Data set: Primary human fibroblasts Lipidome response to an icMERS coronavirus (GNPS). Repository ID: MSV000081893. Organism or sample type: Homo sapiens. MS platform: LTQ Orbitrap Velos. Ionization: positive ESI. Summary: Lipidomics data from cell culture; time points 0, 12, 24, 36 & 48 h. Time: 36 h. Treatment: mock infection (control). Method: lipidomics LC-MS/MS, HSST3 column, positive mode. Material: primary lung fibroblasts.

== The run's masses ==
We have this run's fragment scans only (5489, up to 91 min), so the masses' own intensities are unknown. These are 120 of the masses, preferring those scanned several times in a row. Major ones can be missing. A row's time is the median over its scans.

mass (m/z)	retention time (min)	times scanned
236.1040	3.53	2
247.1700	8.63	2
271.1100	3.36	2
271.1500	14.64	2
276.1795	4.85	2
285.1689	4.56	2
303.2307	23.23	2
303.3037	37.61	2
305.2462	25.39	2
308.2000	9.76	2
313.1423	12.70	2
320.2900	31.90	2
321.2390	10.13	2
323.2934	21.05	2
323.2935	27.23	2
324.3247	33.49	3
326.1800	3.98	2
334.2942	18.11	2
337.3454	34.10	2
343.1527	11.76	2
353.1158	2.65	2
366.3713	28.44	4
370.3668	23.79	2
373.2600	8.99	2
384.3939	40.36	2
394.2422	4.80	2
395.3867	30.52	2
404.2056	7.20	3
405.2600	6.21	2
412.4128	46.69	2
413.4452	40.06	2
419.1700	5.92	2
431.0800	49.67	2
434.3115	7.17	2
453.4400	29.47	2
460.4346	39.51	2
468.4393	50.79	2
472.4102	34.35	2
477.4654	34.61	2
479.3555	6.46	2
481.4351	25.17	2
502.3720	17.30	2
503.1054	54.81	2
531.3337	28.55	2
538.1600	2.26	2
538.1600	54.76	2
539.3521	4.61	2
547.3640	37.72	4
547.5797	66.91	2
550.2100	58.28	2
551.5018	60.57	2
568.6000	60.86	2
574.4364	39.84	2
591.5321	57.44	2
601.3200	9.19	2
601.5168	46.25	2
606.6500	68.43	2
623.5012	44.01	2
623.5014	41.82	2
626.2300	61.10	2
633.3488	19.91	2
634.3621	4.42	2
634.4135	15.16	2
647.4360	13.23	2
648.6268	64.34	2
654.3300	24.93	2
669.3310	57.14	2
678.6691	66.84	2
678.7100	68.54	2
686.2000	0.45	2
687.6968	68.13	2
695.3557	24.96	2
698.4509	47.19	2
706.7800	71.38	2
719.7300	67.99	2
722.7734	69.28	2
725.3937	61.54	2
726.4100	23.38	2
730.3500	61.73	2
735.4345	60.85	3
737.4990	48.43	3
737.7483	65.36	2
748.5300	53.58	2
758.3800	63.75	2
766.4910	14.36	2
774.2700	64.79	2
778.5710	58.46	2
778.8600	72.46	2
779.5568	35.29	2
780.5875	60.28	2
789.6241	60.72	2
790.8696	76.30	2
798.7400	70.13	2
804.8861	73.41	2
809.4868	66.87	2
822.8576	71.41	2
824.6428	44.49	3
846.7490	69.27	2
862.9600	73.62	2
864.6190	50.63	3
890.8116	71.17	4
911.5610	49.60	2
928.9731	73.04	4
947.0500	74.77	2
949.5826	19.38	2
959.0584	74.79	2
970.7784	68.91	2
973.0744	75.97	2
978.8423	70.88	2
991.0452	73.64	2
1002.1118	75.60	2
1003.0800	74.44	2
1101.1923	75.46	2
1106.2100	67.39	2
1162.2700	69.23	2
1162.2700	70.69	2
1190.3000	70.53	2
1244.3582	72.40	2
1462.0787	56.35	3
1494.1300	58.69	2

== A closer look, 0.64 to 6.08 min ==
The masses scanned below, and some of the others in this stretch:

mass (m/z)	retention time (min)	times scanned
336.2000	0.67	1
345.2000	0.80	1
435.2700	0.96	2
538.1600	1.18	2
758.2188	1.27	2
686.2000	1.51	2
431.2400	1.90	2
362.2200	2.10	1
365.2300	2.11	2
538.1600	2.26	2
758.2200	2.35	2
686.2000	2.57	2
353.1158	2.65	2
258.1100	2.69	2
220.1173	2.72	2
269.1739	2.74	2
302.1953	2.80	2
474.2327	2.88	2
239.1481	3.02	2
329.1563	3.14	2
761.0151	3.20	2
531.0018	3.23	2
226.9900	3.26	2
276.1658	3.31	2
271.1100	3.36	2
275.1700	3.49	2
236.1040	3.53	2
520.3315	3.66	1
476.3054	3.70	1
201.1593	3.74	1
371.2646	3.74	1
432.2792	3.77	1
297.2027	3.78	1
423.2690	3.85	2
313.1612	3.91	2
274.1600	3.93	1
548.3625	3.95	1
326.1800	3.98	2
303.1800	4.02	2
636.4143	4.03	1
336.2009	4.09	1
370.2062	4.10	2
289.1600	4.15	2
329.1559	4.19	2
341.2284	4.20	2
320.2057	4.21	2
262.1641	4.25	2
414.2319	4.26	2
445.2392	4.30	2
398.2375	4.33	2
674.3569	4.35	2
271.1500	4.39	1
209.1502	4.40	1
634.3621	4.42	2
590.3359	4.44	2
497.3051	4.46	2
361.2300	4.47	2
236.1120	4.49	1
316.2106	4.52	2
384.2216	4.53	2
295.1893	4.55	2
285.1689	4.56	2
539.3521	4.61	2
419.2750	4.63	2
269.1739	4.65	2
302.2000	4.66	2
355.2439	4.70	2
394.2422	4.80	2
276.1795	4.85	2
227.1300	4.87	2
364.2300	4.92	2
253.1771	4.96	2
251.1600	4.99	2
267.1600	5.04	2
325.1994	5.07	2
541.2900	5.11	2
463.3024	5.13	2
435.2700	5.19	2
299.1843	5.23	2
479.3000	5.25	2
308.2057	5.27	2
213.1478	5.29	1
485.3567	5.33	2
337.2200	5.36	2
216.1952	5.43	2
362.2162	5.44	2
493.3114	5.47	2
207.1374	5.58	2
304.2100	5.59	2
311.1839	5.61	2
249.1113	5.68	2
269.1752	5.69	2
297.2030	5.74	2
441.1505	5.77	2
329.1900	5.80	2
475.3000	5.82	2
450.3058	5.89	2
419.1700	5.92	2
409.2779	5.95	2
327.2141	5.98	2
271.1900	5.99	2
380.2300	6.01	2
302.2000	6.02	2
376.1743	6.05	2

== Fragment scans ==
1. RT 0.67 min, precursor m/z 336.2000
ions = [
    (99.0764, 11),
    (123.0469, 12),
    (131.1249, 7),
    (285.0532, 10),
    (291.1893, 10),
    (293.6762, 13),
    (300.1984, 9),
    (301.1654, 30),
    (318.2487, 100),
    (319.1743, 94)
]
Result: Losses from the precursor: NH3 to 319.1743.

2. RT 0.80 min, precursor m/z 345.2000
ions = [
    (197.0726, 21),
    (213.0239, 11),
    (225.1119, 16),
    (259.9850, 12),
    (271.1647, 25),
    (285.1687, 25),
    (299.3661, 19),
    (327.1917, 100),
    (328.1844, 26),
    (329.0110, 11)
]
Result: Tentative formulas, best first: C16H29N2O6+ 0.73. If right, neutral C16H28N2O6, [M+H]+. Under C16H29N2O6+: peaks explained: 327.1917 C16H27N2O5+, 285.1687 C15H25O5+, 271.1647 C13H23N2O4+, 225.1119 C12H17O4+.

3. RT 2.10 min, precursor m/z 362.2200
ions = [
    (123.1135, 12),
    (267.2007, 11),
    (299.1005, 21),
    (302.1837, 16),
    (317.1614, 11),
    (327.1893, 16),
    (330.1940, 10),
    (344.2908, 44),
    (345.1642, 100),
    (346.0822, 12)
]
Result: Losses from the precursor: CH4O to 330.1940, C2H7N to 317.1614.

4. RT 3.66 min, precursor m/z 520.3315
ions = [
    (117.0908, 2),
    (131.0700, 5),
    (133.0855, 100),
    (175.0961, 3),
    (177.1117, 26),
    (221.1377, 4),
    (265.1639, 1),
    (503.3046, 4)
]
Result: [M+NH4]+ of C22H46O12, probably undecaethylene glycol, OCCOCCOCCOCCOCCOCCOCCOCCOCCOCCOCCO. Estimated probability 0.87.
Chance of each structure for C22H46O12 [M+NH4]+:
undecaethylene glycol, OCCOCCOCCOCCOCCOCCOCCOCCOCCOCCOCCO 0.87
other 0.13
Peak formulas, by exact mass:
131.0700 = C6H11O3+
133.0855 = C6H13O3+ (*CCOCCOCCO)
177.1117 = C8H17O4+ (*CCOCCOCCOCCO)

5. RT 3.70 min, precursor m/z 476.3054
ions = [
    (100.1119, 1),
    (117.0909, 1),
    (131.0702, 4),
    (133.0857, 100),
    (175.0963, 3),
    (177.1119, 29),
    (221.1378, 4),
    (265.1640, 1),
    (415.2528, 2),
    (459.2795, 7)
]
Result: [M+NH4]+ of C20H42O11, probably decaethylene glycol, OCCOCCOCCOCCOCCOCCOCCOCCOCCOCCO. Estimated probability 0.87.
Chance of each structure for C20H42O11 [M+NH4]+:
decaethylene glycol, OCCOCCOCCOCCOCCOCCOCCOCCOCCOCCO 0.87
other 0.13
Peak formulas, by exact mass:
131.0702 = C6H11O3+
133.0857 = C6H13O3+ (*CCOCCOCCO)
177.1119 = C8H17O4+ (*CCOCCOCCOCCO)
221.1378 = C10H21O5+ (*CCOCCOCCOCCOCCO)
459.2795 = C20H43O11+ loss of NH3

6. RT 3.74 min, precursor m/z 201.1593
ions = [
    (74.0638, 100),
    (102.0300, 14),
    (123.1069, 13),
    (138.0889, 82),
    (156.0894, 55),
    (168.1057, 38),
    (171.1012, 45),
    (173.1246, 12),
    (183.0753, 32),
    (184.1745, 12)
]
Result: Tentative composition C10H21N2O2+. A better scan would help confirm this. Much of the strong signal is not assigned to this ion.

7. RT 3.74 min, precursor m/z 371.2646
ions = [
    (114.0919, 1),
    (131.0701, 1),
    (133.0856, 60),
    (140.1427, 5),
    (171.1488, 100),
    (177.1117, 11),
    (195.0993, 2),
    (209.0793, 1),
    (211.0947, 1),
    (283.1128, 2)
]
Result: Small ions: 140.1427 C9H18N+. Tentative formulas, best first: C18H35N4O4+ 0.26.

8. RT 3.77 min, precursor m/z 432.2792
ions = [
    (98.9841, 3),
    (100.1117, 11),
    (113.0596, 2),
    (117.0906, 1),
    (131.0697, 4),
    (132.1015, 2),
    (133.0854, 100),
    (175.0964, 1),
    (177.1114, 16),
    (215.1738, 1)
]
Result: [M+NH4]+ of C18H38O10, probably Nonaethylene glycol, OCCOCCOCCOCCOCCOCCOCCOCCOCCO. Estimated probability 0.75.
Chance of each structure for C18H38O10 [M+NH4]+:
Nonaethylene glycol, OCCOCCOCCOCCOCCOCCOCCOCCOCCO 0.75
other 0.25
Peak formulas, by exact mass:
131.0697 = C6H11O3+
133.0854 = C6H13O3+ (*CCOCCOCCO)
177.1114 = C8H17O4+ (*CCOCCOCCOCCO)

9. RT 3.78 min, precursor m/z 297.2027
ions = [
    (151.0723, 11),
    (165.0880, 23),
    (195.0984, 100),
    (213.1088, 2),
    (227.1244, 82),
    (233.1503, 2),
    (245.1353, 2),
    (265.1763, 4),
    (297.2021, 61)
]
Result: Tentative formulas, best first: C15H30NaO4+ 0.12.

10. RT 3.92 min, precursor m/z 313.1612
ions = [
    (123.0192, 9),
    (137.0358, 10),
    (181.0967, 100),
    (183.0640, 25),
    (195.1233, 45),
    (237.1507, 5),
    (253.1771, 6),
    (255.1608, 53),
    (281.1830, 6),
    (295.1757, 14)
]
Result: Tentative composition C14H26NaO6+. A better scan would help confirm this.

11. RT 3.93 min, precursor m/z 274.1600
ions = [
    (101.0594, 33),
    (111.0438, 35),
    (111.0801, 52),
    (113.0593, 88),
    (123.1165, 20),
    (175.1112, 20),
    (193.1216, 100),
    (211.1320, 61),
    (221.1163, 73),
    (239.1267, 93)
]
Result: Unassigned.

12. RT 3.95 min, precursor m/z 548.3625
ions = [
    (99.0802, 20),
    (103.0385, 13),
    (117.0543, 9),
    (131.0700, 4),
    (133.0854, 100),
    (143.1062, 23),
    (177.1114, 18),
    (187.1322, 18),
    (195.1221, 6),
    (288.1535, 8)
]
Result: C24H54NO12+; most likely C24H50O12 as [M+NH4]+. No structure assigned. Estimated probability 0.81.
Peak formulas, by exact mass:
99.0802 = C6H11O+
103.0385 = C4H7O3+
117.0543 = C5H9O3+
131.0700 = C6H11O3+
133.0854 = C6H13O3+
143.1062 = C8H15O2+
177.1114 = C8H17O4+
187.1322 = C10H19O3+
195.1221 = C8H19O5+

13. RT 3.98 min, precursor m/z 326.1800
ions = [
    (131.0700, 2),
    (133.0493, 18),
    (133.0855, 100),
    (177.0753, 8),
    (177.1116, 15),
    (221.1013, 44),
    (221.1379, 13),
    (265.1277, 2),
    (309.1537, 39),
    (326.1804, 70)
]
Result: [M+NH4]+ of C13H24O8; best candidate, uncertain: 1,3,6,9,12,15,18-heptaoxacycloicosan-2-one, O=C1OCCOCCOCCOCCOCCOCCO1. Estimated probability 0.70.
Chance of each structure for C13H24O8 [M+NH4]+:
1,3,6,9,12,15,18-heptaoxacycloicosan-2-one, O=C1OCCOCCOCCOCCOCCOCCO1 0.70
1,4,7,10,13,16-hexaoxacyclooctadecane-2-carboxylic acid, O=C(O)C1COCCOCCOCCOCCOCCO1 0.05
other 0.25
Peak formulas, by exact mass:
133.0493 = C5H9O4+
133.0855 = C6H13O3+
177.0753 = C7H13O5+
177.1116 = C8H17O4+
221.1013 = C9H17O6+
221.1379 = C10H21O5+
309.1537 = C13H25O8+ loss of NH3
326.1804 = C13H28NO8+ precursor

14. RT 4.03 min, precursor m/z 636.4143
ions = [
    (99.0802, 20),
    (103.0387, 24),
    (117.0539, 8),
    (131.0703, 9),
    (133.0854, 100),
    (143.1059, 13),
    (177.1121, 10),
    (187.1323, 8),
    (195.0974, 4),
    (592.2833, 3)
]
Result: Tentative composition C28H62NO14+. Estimated probability 0.64.
Chance of each structure for C28H58O14 [M+NH4]+:
OCCOCCOCCOCCOCCOCCOCCCCOCCOCCOCCOCCOCCOCCO (in silico) 0.08
OCCOCCOCCOCCOCCOCCCCOCCOCCOCCOCCOCCOCCOCCO (in silico) 0.03
other 0.89
Peak formulas, by exact mass:
99.0802 = C6H11O+
103.0387 = C4H7O3+
117.0539 = C5H9O3+
131.0703 = C6H11O3+
133.0854 = C6H13O3+
143.1059 = C8H15O2+
177.1121 = C8H17O4+
187.1323 = C10H19O3+

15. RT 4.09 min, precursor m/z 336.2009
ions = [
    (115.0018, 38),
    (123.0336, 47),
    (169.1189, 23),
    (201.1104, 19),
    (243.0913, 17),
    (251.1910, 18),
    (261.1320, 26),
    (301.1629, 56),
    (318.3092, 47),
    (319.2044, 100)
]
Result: Losses from the precursor: H2O + NH3 to 301.1629. Small ions: 115.0018 C4H3O4+.

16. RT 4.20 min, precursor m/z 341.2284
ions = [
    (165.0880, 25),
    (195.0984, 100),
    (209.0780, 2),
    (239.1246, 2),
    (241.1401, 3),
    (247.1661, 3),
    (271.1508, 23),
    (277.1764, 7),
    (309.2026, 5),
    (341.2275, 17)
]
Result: Unknown.

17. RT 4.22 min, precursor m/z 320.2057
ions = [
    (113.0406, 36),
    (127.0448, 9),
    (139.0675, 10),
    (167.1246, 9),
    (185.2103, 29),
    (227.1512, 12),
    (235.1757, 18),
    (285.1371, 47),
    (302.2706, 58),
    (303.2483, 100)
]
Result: Composition C15H30NO6+; not identified further. A better scan would help confirm this. Much of the strong signal is not assigned to this ion.

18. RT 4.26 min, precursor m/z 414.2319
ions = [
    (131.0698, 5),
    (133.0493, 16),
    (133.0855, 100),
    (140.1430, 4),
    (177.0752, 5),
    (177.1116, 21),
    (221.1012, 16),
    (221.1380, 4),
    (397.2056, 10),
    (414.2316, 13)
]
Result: Tentative formulas, best first: C17H36NO10+ 0.78. If right, neutral C17H32O10, [M+NH4]+. Under C17H36NO10+: fragment formulas: 397.2056 C17H33O10+, 221.1380 C10H21O5+, 221.1012 C9H17O6+, 177.1116 C8H17O4+, 177.0752 C7H13O5+, 133.0855 C6H13O3+, 133.0493 C5H9O4+, 131.0698 C6H11O3+.

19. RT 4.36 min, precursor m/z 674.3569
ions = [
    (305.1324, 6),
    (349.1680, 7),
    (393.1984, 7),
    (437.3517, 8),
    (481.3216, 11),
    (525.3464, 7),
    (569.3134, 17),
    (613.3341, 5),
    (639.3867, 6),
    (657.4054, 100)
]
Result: Composition C29H56NO16+; not identified further. A better scan would help confirm this. Much of the strong signal is not assigned to this ion.

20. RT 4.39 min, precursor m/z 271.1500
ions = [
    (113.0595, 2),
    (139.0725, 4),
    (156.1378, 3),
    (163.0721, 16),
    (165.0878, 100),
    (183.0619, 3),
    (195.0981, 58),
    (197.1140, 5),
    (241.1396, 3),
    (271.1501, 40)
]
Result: Not annotated.

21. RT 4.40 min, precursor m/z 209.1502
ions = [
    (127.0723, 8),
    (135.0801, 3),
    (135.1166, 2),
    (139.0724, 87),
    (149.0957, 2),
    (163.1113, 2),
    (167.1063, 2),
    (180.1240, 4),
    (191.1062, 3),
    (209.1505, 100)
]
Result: Tentative formulas, best first: C11H22NaO2+ 0.12.

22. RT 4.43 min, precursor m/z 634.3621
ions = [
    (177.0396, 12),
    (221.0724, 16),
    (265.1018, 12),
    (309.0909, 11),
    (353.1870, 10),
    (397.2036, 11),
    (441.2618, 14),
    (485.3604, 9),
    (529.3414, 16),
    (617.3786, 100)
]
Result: Composition C27H56NO15+; not identified further. A better scan would help confirm this. Much of the strong signal is not assigned to this ion.

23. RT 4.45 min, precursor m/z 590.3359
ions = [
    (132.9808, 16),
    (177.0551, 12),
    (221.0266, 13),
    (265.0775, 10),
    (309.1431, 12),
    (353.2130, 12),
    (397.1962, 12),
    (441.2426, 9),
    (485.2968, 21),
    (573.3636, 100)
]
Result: Composition C25H52NO14+; not identified further. A better scan would help confirm this. Much of the strong signal is not assigned to this ion.

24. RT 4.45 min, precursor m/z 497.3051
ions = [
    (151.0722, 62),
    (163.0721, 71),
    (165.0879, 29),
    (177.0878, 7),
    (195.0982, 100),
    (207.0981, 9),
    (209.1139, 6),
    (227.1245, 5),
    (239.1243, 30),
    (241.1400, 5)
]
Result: Tentative formulas, best first: C25H46NaO8+ 0.20.

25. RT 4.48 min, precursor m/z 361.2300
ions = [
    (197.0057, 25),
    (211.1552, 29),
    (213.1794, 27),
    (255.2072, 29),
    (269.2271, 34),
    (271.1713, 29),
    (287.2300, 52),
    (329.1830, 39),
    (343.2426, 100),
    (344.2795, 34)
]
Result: Losses from the precursor: C2H2O3 to 287.2300.

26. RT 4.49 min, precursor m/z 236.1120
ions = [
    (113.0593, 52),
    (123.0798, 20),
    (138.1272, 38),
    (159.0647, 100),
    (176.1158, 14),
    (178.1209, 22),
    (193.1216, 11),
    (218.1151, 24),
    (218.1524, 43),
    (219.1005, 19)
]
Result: Tentative composition C9H18NO6+. This spectrum alone may not be enough to confirm it.

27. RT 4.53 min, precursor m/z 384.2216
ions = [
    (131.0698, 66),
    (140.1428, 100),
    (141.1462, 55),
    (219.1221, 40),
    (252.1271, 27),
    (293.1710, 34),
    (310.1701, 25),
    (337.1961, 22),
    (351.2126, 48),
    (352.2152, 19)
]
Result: Small ions: 140.1428 C9H18N+.

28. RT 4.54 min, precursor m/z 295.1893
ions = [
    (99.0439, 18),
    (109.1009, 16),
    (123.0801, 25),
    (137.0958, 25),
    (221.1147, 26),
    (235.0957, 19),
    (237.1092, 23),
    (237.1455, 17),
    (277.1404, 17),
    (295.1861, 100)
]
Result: Tentative composition C17H27O4+. A better scan would help confirm this. Estimated probability 0.79.
Peak formulas, by exact mass:
99.0439 = C5H7O2+
109.1009 = C8H13+
123.0801 = C8H11O+
137.0958 = C9H13O+
295.1861 = C17H27O4+ precursor

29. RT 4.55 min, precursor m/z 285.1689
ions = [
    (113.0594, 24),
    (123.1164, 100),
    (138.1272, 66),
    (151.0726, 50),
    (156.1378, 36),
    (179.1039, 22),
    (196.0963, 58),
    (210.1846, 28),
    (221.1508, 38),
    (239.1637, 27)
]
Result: Tentative composition C15H25O5+. A better scan would help confirm this.

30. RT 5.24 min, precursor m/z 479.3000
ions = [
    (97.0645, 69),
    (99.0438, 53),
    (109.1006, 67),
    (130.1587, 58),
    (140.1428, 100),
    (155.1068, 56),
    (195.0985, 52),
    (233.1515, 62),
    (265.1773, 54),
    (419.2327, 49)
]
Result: Small ions: 155.1068 C9H15O2+, 140.1428 C9H18N+, 130.1587 C8H20N+, 109.1006 C8H13+.

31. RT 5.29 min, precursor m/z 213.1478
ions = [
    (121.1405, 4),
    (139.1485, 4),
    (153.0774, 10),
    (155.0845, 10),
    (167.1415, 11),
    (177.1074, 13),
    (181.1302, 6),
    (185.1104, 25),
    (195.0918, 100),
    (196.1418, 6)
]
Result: Tentative composition C12H21O3+. Much of the strong signal is not assigned to this ion.

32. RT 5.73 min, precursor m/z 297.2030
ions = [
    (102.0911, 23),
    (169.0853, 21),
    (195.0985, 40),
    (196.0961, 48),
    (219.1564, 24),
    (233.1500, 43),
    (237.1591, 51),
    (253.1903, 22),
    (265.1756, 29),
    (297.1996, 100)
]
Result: Losses from the precursor: C6H6 to 219.1564.

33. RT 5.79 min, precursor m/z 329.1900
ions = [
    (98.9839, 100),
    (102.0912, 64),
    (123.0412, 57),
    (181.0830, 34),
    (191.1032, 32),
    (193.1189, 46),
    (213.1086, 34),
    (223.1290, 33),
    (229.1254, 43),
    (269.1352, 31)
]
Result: Unknown.

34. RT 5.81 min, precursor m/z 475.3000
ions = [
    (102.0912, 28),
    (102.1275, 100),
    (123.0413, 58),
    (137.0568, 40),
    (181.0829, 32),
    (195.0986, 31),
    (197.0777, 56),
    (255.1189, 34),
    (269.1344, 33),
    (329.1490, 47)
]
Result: Small ions: 102.1275 C6H16N+.

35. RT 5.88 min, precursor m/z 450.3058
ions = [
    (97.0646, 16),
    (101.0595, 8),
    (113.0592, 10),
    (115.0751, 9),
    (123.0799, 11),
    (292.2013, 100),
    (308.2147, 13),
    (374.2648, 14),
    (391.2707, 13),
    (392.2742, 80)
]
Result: No confident match or formula.

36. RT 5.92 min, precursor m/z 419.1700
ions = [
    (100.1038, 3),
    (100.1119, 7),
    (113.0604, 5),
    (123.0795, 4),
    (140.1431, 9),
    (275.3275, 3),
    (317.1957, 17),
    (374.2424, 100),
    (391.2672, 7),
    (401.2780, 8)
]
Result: Small ions: 140.1431 C9H18N+, 100.1119 C6H14N+.

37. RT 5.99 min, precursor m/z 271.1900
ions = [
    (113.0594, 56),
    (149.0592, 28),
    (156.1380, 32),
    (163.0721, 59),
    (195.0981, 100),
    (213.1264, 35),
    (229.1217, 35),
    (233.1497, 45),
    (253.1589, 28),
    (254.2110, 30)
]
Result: Not annotated.

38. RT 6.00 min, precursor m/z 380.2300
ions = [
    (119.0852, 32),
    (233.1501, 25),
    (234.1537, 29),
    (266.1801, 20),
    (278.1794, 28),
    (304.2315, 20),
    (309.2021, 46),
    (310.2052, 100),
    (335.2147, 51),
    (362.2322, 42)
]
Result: Small ions: 119.0852 C9H11+.

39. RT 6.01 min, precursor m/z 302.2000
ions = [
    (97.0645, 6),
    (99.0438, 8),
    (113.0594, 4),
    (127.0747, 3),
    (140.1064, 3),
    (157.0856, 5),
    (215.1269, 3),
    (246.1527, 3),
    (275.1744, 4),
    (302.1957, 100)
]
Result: Unknown.

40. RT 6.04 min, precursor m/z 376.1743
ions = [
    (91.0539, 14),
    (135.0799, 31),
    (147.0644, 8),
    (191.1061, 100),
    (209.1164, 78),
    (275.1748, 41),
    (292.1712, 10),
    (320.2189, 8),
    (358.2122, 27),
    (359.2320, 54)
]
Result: C20H26NO6+; most likely C20H22O6 as [M+NH4]+. No structure assigned. A better scan would help confirm this. Estimated probability 0.76.
Peak formulas, by exact mass:
91.0539 = C7H7+
135.0799 = C9H11O+
147.0644 = C6H11O4+
191.1061 = C12H15O2+
209.1164 = C12H17O3+

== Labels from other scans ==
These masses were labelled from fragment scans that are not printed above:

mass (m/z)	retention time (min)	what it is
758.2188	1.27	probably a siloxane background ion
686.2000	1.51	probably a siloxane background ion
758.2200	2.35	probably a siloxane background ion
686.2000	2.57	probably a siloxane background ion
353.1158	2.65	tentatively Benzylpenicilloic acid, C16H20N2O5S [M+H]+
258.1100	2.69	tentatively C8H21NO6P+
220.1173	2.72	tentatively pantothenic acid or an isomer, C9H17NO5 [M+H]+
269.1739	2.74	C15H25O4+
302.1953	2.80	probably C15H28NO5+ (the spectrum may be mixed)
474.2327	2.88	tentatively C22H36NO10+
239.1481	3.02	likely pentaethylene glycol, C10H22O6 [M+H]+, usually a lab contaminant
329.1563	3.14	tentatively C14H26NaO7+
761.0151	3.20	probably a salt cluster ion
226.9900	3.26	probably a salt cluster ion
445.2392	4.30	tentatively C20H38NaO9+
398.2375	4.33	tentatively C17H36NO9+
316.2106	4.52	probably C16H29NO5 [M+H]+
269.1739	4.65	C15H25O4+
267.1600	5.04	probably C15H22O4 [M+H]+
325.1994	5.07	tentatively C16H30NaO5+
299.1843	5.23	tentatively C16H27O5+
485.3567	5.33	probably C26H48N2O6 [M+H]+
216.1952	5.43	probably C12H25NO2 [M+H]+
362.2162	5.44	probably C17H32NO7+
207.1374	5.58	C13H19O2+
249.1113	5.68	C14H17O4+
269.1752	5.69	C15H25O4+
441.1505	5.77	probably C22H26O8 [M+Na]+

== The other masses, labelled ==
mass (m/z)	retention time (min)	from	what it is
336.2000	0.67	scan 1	unlabelled
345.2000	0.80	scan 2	unlabelled
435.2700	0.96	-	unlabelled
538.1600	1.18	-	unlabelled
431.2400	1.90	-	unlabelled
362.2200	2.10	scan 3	unlabelled
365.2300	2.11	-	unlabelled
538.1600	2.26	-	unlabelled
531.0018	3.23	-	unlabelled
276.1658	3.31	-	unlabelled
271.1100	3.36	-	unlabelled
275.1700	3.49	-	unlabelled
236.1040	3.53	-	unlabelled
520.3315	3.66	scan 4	likely undecaethylene glycol, C22H46O12 [M+NH4]+, usually a lab contaminant
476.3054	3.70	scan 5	likely decaethylene glycol, C20H42O11 [M+NH4]+, usually a lab contaminant
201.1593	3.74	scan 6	tentatively C10H21N2O2+ (the spectrum may be mixed)
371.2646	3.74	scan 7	unlabelled
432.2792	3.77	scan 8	likely Nonaethylene glycol, C18H38O10 [M+NH4]+, usually a lab contaminant
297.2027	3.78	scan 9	unlabelled
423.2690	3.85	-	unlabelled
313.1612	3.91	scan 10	tentatively C14H26NaO6+
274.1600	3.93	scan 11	unlabelled
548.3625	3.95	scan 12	probably C24H50O12 [M+NH4]+
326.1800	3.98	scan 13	tentatively 1,3,6,9,12,15,18-heptaoxacycloicosan-2-one, C13H24O8 [M+NH4]+, usually a lab contaminant
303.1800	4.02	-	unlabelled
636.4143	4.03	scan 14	tentatively C28H62NO14+
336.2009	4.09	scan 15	unlabelled
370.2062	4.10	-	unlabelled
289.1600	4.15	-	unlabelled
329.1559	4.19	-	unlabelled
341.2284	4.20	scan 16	unlabelled
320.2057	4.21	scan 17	probably C15H30NO6+ (the spectrum may be mixed)
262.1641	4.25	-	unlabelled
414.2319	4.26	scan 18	unlabelled
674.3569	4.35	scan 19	probably C29H56NO16+ (the spectrum may be mixed)
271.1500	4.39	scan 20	unlabelled
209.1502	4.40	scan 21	unlabelled
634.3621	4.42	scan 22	probably C27H56NO15+ (the spectrum may be mixed)
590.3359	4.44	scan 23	probably C25H52NO14+ (the spectrum may be mixed)
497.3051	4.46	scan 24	unlabelled
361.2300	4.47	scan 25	unlabelled
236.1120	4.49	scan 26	tentatively C9H18NO6+
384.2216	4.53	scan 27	unlabelled
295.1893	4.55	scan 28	tentatively C17H27O4+
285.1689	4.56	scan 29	tentatively C15H25O5+
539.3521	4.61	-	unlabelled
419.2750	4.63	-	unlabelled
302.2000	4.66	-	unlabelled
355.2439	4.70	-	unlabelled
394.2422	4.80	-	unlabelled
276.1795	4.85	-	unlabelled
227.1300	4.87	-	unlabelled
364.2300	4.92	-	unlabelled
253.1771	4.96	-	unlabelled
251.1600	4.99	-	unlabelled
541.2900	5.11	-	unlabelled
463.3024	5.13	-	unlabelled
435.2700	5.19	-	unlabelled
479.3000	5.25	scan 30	unlabelled
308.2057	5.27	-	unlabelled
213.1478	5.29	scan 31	tentatively C12H21O3+ (the spectrum may be mixed)
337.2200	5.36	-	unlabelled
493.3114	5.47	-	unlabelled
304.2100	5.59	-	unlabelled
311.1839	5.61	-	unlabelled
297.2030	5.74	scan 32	unlabelled
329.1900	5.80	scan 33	unlabelled
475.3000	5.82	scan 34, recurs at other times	unlabelled (perhaps background, or a peak's tail)
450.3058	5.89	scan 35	unlabelled
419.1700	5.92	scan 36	unlabelled
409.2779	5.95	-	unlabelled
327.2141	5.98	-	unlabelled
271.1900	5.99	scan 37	unlabelled
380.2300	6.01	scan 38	unlabelled
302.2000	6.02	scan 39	unlabelled
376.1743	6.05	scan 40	probably C20H22O6 [M+NH4]+